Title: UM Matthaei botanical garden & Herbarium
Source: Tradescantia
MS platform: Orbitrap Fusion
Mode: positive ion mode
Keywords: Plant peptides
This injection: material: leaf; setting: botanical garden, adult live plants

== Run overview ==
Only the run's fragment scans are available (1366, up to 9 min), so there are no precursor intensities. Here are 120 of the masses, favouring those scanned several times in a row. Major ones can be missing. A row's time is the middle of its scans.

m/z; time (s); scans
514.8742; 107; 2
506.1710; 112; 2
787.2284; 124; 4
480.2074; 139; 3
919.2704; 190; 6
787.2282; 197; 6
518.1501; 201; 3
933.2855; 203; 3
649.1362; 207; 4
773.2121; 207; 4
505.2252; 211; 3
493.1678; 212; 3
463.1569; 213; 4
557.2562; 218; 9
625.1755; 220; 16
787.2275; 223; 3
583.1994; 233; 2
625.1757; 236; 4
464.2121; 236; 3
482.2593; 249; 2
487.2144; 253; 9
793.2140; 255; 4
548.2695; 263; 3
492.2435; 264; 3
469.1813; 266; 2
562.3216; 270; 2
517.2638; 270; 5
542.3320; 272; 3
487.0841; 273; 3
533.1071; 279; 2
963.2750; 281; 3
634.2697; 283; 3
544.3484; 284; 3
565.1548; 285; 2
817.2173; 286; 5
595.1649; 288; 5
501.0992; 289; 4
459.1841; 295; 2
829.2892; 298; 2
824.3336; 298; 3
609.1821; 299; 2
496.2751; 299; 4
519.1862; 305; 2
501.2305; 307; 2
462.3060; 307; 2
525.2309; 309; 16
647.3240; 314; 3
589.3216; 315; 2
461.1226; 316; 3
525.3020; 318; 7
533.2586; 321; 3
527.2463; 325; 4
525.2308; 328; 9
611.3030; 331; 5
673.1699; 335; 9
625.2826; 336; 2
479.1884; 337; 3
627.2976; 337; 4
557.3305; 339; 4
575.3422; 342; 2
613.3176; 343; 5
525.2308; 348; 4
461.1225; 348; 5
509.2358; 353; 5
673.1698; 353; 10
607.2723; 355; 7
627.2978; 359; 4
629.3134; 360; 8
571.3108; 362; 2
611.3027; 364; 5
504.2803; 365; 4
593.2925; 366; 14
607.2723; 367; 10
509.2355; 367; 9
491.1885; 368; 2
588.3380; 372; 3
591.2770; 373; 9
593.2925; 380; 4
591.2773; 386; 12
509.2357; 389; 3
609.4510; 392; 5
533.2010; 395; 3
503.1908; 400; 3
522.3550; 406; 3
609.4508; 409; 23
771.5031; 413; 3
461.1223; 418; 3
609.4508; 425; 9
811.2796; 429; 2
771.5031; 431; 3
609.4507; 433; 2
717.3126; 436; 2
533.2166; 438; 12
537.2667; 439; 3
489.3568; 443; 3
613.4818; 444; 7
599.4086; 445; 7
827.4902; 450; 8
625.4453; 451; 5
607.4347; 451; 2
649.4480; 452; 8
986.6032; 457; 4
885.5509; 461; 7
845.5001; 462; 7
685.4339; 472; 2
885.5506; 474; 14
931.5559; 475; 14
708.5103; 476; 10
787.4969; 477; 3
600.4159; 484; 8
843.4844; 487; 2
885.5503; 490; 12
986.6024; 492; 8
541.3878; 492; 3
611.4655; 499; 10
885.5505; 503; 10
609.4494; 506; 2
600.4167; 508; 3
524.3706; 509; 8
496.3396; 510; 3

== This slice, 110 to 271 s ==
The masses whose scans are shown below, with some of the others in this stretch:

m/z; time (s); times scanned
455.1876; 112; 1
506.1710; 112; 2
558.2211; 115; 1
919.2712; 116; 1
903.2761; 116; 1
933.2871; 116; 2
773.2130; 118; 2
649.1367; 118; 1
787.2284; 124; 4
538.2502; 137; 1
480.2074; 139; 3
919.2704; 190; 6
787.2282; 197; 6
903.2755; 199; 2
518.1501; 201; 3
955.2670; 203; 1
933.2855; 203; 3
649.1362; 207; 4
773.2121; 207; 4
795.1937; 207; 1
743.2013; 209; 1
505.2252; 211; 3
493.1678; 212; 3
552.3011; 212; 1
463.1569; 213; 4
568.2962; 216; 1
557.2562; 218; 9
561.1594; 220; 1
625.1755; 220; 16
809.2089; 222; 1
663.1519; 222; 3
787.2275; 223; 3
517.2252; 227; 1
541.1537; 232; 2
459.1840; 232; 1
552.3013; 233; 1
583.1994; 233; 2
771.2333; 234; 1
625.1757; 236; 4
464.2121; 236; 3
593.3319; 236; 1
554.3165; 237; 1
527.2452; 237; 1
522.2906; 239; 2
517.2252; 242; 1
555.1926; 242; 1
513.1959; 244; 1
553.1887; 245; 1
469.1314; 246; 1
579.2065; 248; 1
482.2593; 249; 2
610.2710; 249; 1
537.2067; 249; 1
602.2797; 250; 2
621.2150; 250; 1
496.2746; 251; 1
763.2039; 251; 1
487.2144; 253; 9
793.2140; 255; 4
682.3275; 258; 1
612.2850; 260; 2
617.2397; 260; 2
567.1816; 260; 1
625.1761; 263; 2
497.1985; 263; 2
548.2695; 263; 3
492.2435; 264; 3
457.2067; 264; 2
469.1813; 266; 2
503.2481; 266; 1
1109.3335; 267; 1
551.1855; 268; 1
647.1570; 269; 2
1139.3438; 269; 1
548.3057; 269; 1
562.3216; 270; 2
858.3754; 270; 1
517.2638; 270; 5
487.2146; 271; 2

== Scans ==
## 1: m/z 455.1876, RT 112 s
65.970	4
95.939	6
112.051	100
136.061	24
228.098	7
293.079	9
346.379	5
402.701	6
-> Ion formula C18H27N6O8+; adduct and structure open. Confidence 0.98.
Assigned peaks: 228.098 C9H14N3O4+; 112.051 C4H6N3O+

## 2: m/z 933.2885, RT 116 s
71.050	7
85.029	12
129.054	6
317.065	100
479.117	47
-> Ion formula C40H53O25+; adduct and structure open.

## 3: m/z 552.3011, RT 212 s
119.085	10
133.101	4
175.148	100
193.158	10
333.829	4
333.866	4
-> C25H46NO12+; most likely C25H42O12 as [M+NH4]+. No structure assigned. Confidence 0.96.
Assigned peaks: 193.158 C13H21O+; 175.148 C13H19+; 119.085 C9H11+
Candidates for C25H42O12 [M+NH4]+, with the chance of each: CC1=C(C=CC(C)OC2OC(CO)C(O)C(O)C2O)C(C)(C)CC(OC2OC(CO)C(O)C(O)C2O)C1: 23%; 3-hydroxy-beta-ionol 3-[glucosyl-(1->6)-glucoside], CC1=C(C=CC(C)O)C(C)(C)CC(OC2OC(COC3OC(CO)C(O)C(O)C3O)C(O)C(O)C2O)C1: 6%; other: 71%

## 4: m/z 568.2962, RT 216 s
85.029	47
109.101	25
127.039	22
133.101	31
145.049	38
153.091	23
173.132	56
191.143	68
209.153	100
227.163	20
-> C25H46NO13+; most likely C25H42O13 as [M+NH4]+. No structure assigned. Confidence 0.98.
Assigned peaks: 209.153 C13H21O2+; 191.143 C13H19O+; 173.132 C13H17+; 153.091 C9H13O2+; 145.049 C6H9O4+; 133.101 C10H13+; 127.039 C6H7O3+; 109.101 C8H13+; 85.029 C4H5O2+

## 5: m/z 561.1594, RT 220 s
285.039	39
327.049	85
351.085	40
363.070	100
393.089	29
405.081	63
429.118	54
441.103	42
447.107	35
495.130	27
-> C27H29O13+; most likely C27H28O13 as [M+H]+. No structure assigned.

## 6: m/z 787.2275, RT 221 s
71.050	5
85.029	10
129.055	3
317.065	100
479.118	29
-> Ion formula C34H43O21+; adduct and structure open.

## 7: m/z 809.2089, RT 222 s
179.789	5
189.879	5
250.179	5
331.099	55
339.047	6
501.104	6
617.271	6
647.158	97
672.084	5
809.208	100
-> Tentatively COc1ccc(-c2oc3cc(OC4OC(CO)C(O)C(O)C4O)cc(O)c3c(=O)c2OC2OC(COC3OC(C)C(O)C(O)C3O)C(O)C(O)C2O)cc1O or a related isomer (C34H42O21, [M+Na]+). Confidence 0.52. Class: Flavonoids.
Assigned peaks: 809.208 precursor; 647.158 C28H32NaO16+; 501.104 C24H21O12+; 339.047 C16H12NaO7+
Candidates for C34H42O21 [M+Na]+, with the chance of each: COc1ccc(-c2oc3cc(OC4OC(CO)C(O)C(O)C4O)cc(O)c3c(=O)c2OC2OC(COC3OC(C)C(O)C(O)C3O)C(O)C(O)C2O)cc1O: 37%; COc1cc(-c2oc3cc(OC4OC(CO)C(O)C(O)C4O)cc(O)c3c(=O)c2OC2OC(COC3OC(C)C(O)C(O)C3O)C(O)C(O)C2O)ccc1O: 15%; COc1cc(-c2oc3cc(OC4OC(COC5OC(C)C(O)C(O)C5O)C(O)C(O)C4O)cc(O)c3c(=O)c2OC2OC(CO)C(O)C(O)C2O)ccc1O: 11%; other: 37%

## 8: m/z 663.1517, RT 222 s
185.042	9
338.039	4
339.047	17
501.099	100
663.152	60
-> Ion formula C28H32NaO17+; adduct and structure open.

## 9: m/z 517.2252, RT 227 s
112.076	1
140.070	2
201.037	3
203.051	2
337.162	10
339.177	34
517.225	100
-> C22H38NaO12+; most likely C22H38O12 as [M+Na]+. No structure assigned.

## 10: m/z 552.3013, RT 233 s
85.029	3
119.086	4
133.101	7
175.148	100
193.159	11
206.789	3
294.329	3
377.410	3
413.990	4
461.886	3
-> C25H46NO12+; most likely C25H42O12 as [M+NH4]+. No structure assigned. Confidence 0.96.
Assigned peaks: 193.159 C13H21O+; 175.148 C13H19+; 133.101 C10H13+
Candidates for C25H42O12 [M+NH4]+, with the chance of each: CC1=C(C=CC(C)OC2OC(CO)C(O)C(O)C2O)C(C)(C)CC(OC2OC(CO)C(O)C(O)C2O)C1: 23%; 3-hydroxy-beta-ionol 3-[glucosyl-(1->6)-glucoside], CC1=C(C=CC(C)O)C(C)(C)CC(OC2OC(COC3OC(CO)C(O)C(O)C3O)C(O)C(O)C2O)C1: 6%; other: 71%

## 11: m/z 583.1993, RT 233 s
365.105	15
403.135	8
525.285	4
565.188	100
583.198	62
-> Ion formula probably C25H36NaO14+.

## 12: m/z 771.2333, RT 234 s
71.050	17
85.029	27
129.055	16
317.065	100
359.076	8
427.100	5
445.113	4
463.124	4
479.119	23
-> Tentatively COc1cc(-c2oc3cc(OC4OC(COC5OC(C)C(O)C(O)C5O)C(O)C(O)C4O)cc(O)c3c(=O)c2OC2OC(C)C(O)C(O)C2O)ccc1O or a related isomer (C34H42O20, [M+H]+). Confidence 0.52. Class: Flavonoids.
Assigned peaks: 479.119 C22H23O12+; 359.076 C18H15O8+; 317.065 C16H13O7+; 129.055 C6H9O3+; 85.029 C4H5O2+; 71.050 C4H7O+

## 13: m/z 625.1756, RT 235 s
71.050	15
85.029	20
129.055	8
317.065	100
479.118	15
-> Ion formula C28H33O16+; adduct and structure open.

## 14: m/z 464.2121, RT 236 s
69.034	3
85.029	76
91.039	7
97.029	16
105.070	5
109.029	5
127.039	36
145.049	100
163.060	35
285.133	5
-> C20H34NO11+; most likely C20H30O11 as [M+NH4]+. No structure assigned. Confidence 1.00.
Assigned peaks: 285.133 C14H21O6+; 163.060 C6H11O5+; 145.049 C6H9O4+; 127.039 C6H7O3+; 109.029 C6H5O2+; 105.070 C8H9+; 97.029 C5H5O2+; 91.039 C3H7O3+; 85.029 C4H5O2+
Candidates for C20H30O11 [M+NH4]+, with the chance of each: OCC1OC(OCC2OC(OCCc3ccccc3)C(O)C(O)C2O)C(O)C(O)C1O: 13%; Phenethyl sophoroside, OCC1OC(OC2C(OCCc3ccccc3)OC(CO)C(O)C2O)C(O)C(O)C1O: 7%; other: 80%

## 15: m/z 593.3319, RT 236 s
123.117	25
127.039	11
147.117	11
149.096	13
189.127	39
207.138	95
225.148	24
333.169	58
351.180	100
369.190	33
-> Ion formula probably C32H49O10+. Confidence 0.81.
Assigned peaks: 225.148 C13H21O3+; 207.138 C13H19O2+; 189.127 C13H17O+; 149.096 C10H13O+; 147.117 C11H15+; 127.039 C6H7O3+; 123.117 C9H15+

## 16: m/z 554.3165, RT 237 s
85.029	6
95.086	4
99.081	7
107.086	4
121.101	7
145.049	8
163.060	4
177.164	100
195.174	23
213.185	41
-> C25H48NO12+; most likely C25H44O12 as [M+NH4]+. No structure assigned. Confidence 0.99.
Assigned peaks: 213.185 C13H25O2+; 195.174 C13H23O+; 177.164 C13H21+; 145.049 C6H9O4+; 121.101 C9H13+; 107.086 C8H11+; 99.081 C6H11O+; 85.029 C4H5O2+

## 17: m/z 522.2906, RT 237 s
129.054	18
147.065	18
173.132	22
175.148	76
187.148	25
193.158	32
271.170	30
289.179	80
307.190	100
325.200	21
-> C24H44NO11+; most likely C24H40O11 as [M+NH4]+. No structure assigned. Confidence 0.97.
Assigned peaks: 271.170 C18H23O2+; 187.148 C14H19+; 175.148 C13H19+; 173.132 C13H17+; 147.065 C6H11O4+; 129.054 C6H9O3+

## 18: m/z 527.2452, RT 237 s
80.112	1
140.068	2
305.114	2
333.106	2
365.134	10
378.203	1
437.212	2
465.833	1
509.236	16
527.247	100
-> Comes out with scan 17, and together they fit one molecule, C24H40O11, as [M+NH4]+ there and [M+Na]+ here. So this ion is probably C24H40NaO11+.

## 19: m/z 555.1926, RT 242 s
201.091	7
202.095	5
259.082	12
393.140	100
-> Ion formula probably C26H32N2NaO10+. Another ion of the same compound would help confirm this. Confidence 0.61.
Assigned peaks: 393.140 C17H24NNaO8+•; 259.082 C11H15O7+; 201.091 C13H13O2+

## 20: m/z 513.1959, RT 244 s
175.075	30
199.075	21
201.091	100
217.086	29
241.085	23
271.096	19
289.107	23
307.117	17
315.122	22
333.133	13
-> Ion formula C24H33O12+; adduct and structure open. Confidence 1.00.
Assigned peaks: 315.122 C18H19O5+; 241.085 C15H13O3+; 217.086 C13H13O3+; 201.091 C13H13O2+; 199.075 C13H11O2+; 175.075 C11H11O2+

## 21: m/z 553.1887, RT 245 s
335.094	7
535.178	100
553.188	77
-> Best formula C24H25FN10O3S as [M+H]+; not identified further.
Assigned peaks: 553.188 precursor; 535.178 C24H24FN10O2S+ (H2O lost)

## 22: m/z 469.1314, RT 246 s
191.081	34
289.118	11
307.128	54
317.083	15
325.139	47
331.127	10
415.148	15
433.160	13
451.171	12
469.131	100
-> Ion formula probably C19H26NaO12+. A better scan would help confirm this.

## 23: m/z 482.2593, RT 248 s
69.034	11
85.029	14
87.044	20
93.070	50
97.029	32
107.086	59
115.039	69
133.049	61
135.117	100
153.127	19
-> C21H40NO11+; most likely C21H36O11 as [M+NH4]+. No structure assigned. Confidence 0.98. Class: Prenol lipids.
Assigned peaks: 153.127 C10H17O+; 135.117 C10H15+; 133.049 C5H9O4+; 115.039 C5H7O3+; 107.086 C8H11+; 97.029 C5H5O2+; 93.070 C7H9+; 87.044 C4H7O2+; 85.029 C4H5O2+; 69.034 C4H5O+

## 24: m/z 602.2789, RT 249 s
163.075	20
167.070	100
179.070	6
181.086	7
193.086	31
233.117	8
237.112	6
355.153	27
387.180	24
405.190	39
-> Tentatively COc1cc(CC(CO)C(COC2OC(CO)C(O)C(O)C2O)Cc2cc(OC)c(O)c(OC)c2)cc(OC)c1O or a related isomer (C28H40O13, [M+NH4]+). Confidence 0.51.
Assigned peaks: 237.112 C13H17O4+; 233.117 C14H17O3+; 193.086 C11H13O3+; 181.086 C10H13O3+; 179.070 C10H11O3+; 167.070 C9H11O3+; 163.075 C10H11O2+
Candidates for C28H40O13 [M+NH4]+, with the chance of each: COc1cc(CC(CO)C(COC2OC(CO)C(O)C(O)C2O)Cc2cc(OC)c(O)c(OC)c2)cc(OC)c1O: 23%; COCC(Cc1cc(OC)c(O)c(OC)c1)C(COC1OC(CO)C(O)C(O)C1O)Cc1cc(O)c(O)c(OC)c1: 4%; COc1cc(CC(CO)C(CO)Cc2cc(OC)c(OC3OC(CO)C(O)C(O)C3O)c(OC)c2)cc(OC)c1O: 3%; other: 70%

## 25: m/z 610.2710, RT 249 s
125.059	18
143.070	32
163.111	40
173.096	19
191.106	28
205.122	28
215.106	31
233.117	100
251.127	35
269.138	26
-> C26H44NO15+; most likely C26H40O15 as [M+NH4]+. No structure assigned. Confidence 0.98.
Assigned peaks: 251.127 C14H19O4+; 215.106 C14H15O2+; 205.122 C13H17O2+; 173.096 C12H13O+; 163.111 C11H15O+; 143.070 C7H11O3+; 125.059 C7H9O2+

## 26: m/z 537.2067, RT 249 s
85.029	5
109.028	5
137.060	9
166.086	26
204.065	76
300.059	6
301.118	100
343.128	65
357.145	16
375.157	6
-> Ion formula probably C25H33N2O11+.

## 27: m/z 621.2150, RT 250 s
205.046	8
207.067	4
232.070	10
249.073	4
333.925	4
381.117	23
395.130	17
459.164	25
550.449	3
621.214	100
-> C28H38NaO14+; most likely C28H38O14 as [M+Na]+. No structure assigned. Confidence 0.96. Class: Lignan glycosides.
Assigned peaks: 621.214 precursor; 459.164 C22H28NaO9+; 381.117 C16H22NaO9+; 249.073 C11H14NaO5+; 232.070 C11H13NaO4+•; 207.067 C11H11O4+
Candidates for C28H38O14 [M+Na]+, with the chance of each: COc1cc(C=CCO)cc(OC)c1OC(CO)C(O)c1cc(OC)c(OC2OC(CO)C(O)C(O)C2O)c(OC)c1: 44%; COc1cc(C(O)C(COC2OC(CO)C(O)C(O)C2O)Oc2c(OC)cc(CC=CO)cc2OC)cc(OC)c1O: 4%; COc1cc(OC(CO)C(O)c2cc(OC)c(OC3OC(CO)C(O)C(O)C3O)c(OC)c2)c(OC)cc1C=CCO: 4%; other: 48%

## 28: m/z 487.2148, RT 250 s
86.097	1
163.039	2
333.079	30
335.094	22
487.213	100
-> Elutes with scan 23, and the two masses fit one molecule, C21H36O11, as [M+NH4]+ there and [M+Na]+ here. So this ion is probably C21H36NaO11+.

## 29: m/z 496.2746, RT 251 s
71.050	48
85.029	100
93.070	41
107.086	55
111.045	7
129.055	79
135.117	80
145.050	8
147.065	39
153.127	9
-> C22H42NO11+; most likely C22H38O11 as [M+NH4]+. No structure assigned. Confidence 1.00.
Assigned peaks: 153.127 C10H17O+; 147.065 C6H11O4+; 145.050 C6H9O4+; 135.117 C10H15+; 129.055 C6H9O3+; 111.045 C6H7O2+; 107.086 C8H11+; 93.070 C7H9+; 85.029 C4H5O2+; 71.050 C4H7O+

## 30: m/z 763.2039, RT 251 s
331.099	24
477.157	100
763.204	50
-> Ion formula C33H40NaO19+; adduct and structure open.

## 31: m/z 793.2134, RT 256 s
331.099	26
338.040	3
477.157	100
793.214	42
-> Ion formula C34H42NaO20+; adduct and structure open.

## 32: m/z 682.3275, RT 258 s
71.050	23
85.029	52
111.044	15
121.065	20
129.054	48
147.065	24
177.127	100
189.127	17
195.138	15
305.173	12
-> Ion formula probably C30H52NO16+. Confidence 0.59.
Assigned peaks: 195.138 C12H19O2+; 189.127 C13H17O+; 177.127 C12H17O+; 147.065 C6H11O4+; 129.054 C6H9O3+; 121.065 C8H9O+; 111.044 C6H7O2+; 85.029 C4H5O2+; 71.050 C4H7O+

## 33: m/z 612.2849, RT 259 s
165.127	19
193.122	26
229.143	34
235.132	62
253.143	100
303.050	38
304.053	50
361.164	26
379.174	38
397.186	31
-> Ion formula probably C26H46NO15+. Confidence 0.81.
Assigned peaks: 303.050 C15H11O7+; 253.143 C14H21O4+; 193.122 C12H17O2+; 165.127 C11H17O+

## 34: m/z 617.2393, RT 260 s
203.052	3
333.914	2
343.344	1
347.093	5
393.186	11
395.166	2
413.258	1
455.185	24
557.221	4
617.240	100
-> Ion formula probably C26H42NaO15+. Another ion of the same compound would help confirm this.

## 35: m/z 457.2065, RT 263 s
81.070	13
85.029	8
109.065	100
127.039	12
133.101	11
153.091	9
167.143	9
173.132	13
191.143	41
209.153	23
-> Ion formula C22H33O10+; adduct and structure open. Confidence 0.99.
Assigned peaks: 209.153 C13H21O2+; 191.143 C13H19O+; 173.132 C13H17+; 167.143 C11H19O+; 153.091 C9H13O2+; 133.101 C10H13+; 127.039 C6H7O3+; 109.065 C7H9O+; 85.029 C4H5O2+; 81.070 C6H9+

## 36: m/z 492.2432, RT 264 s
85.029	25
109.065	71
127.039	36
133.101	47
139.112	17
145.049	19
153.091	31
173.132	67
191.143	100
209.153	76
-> C22H38NO11+; most likely C22H34O11 as [M+NH4]+. No structure assigned. Confidence 0.99.
Assigned peaks: 209.153 C13H21O2+; 191.143 C13H19O+; 173.132 C13H17+; 153.091 C9H13O2+; 145.049 C6H9O4+; 139.112 C9H15O+; 133.101 C10H13+; 127.039 C6H7O3+; 109.065 C7H9O+; 85.029 C4H5O2+

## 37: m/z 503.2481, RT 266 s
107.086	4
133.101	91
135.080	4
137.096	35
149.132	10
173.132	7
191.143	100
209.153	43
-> Ion formula C24H39O11+; adduct and structure open. Confidence 1.00. Class: Fatty Acyls.
Assigned peaks: 209.153 C13H21O2+; 191.143 C13H19O+; 173.132 C13H17+; 149.132 C11H17+; 137.096 C9H13O+; 135.080 C9H11O+; 133.101 C10H13+

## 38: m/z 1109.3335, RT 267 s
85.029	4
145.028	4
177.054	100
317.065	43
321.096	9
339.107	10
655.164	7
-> C50H61O28+; most likely C50H60O28 as [M+H]+. No structure assigned. Confidence 0.92. Class: Flavonoids.
Assigned peaks: 177.054 C10H9O3+; 145.028 C9H5O2+; 85.029 C4H5O2+

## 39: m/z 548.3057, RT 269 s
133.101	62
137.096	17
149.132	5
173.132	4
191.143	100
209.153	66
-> C26H46NO11+; most likely C26H42O11 as [M+NH4]+. No structure assigned. Confidence 0.99.
Assigned peaks: 209.153 C13H21O2+; 191.143 C13H19O+; 149.132 C11H17+; 137.096 C9H13O+; 133.101 C10H13+

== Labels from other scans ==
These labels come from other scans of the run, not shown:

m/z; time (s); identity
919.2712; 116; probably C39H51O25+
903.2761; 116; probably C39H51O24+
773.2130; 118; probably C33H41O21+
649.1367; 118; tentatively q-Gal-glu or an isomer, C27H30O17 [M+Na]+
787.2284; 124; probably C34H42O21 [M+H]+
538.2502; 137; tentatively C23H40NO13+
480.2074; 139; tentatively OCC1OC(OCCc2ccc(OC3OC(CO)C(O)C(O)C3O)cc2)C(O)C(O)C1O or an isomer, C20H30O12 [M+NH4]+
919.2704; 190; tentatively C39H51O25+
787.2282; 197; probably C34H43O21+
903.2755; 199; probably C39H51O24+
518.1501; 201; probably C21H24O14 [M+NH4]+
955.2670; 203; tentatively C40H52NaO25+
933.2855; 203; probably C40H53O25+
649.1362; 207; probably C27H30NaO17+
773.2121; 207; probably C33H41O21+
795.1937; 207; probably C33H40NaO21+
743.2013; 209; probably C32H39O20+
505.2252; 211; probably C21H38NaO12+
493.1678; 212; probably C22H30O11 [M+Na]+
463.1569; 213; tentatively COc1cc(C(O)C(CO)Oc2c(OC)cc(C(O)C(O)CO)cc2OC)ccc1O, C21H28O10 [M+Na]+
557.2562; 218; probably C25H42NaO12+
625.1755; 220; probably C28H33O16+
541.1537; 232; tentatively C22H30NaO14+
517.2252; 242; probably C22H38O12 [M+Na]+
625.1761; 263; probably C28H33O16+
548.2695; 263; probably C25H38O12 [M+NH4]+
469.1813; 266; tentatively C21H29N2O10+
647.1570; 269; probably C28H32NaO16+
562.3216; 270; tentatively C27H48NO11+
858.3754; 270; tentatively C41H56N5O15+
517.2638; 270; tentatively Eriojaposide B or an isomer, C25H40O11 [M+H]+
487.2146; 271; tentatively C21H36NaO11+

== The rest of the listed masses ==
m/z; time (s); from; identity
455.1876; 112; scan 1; C18H27N6O8+
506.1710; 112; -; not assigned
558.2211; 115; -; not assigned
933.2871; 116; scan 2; probably C40H53O25+
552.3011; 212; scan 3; probably C25H42O12 [M+NH4]+
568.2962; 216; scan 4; probably C25H42O13 [M+NH4]+
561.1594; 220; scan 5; probably C27H28O13 [M+H]+
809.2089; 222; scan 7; tentatively COc1ccc(-c2oc3cc(OC4OC(CO)C(O)C(O)C4O)cc(O)c3c(=O)c2OC2OC(COC3OC(C)C(O)C(O)C3O)C(O)C(O)C2O)cc1O or an isomer, C34H42O21 [M+Na]+
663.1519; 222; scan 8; probably C28H32NaO17+
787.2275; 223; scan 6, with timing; probably [M+H]+ of the molecule that gives 809.2089 (C34H42O21)
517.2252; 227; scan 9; probably C22H38O12 [M+Na]+
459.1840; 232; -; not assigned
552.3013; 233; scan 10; probably C25H42O12 [M+NH4]+
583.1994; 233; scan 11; tentatively C25H36NaO14+
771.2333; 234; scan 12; tentatively COc1cc(-c2oc3cc(OC4OC(COC5OC(C)C(O)C(O)C5O)C(O)C(O)C4O)cc(O)c3c(=O)c2OC2OC(C)C(O)C(O)C2O)ccc1O or an isomer, C34H42O20 [M+H]+
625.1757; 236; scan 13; probably C28H33O16+
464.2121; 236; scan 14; probably C20H30O11 [M+NH4]+
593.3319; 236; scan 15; tentatively C32H49O10+
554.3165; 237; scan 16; probably C25H44O12 [M+NH4]+
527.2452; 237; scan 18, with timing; probably [M+Na]+ of the molecule that gives 522.2906 (C24H40O11)
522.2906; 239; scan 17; probably C24H40O11 [M+NH4]+
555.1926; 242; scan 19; tentatively C26H32N2NaO10+
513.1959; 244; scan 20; C24H33O12+
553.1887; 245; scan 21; probably C24H25FN10O3S [M+H]+
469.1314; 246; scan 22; tentatively C19H26NaO12+
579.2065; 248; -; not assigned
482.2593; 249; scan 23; probably C21H36O11 [M+NH4]+
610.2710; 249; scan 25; probably C26H40O15 [M+NH4]+
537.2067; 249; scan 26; tentatively C25H33N2O11+
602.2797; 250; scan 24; tentatively COc1cc(CC(CO)C(COC2OC(CO)C(O)C(O)C2O)Cc2cc(OC)c(O)c(OC)c2)cc(OC)c1O or an isomer, C28H40O13 [M+NH4]+
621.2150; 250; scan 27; probably C28H38O14 [M+Na]+
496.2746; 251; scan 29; probably C22H38O11 [M+NH4]+
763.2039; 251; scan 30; probably C33H40NaO19+
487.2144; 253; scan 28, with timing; probably [M+Na]+ of the molecule that gives 482.2593 (C21H36O11)
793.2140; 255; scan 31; probably C34H42NaO20+
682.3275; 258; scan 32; tentatively C30H52NO16+
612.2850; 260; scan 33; tentatively C26H46NO15+
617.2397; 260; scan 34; tentatively C26H42NaO15+
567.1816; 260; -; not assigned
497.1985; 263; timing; probably [M+Na]+ of the molecule that gives 492.2435 (C22H34O11)
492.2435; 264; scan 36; probably C22H34O11 [M+NH4]+
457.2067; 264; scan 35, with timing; probably [M+H-H2O]+ of the molecule that gives 492.2435 (C22H34O11)
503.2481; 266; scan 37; C24H39O11+
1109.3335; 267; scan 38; probably C50H60O28 [M+H]+
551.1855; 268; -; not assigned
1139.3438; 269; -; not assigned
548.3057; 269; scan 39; probably C26H42O11 [M+NH4]+

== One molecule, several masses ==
- At 222 s, 2 masses probably come from one molecule, tentatively COc1ccc(-c2oc3cc(OC4OC(CO)C(O)C(O)C4O)cc(O)c3c(=O)c2OC2OC(COC3OC(C)C(O)C(O)C3O)C(O)C(O)C2O)cc1O or an isomer (C34H42O21): 809.2089 [M+Na]+ and 787.2275 [M+H]+.
- At 239 s, 2 masses probably come from one molecule, C24H40O11: 522.2906 [M+NH4]+ and 527.2452 [M+Na]+.
- At 249 s, 2 masses probably come from one molecule, C21H36O11: 482.2593 [M+NH4]+ and 487.2144 [M+Na]+.
- At 264 s, 3 masses probably come from one molecule, C22H34O11: 492.2435 [M+NH4]+, 497.1985 [M+Na]+ and 457.2067 [M+H-H2O]+.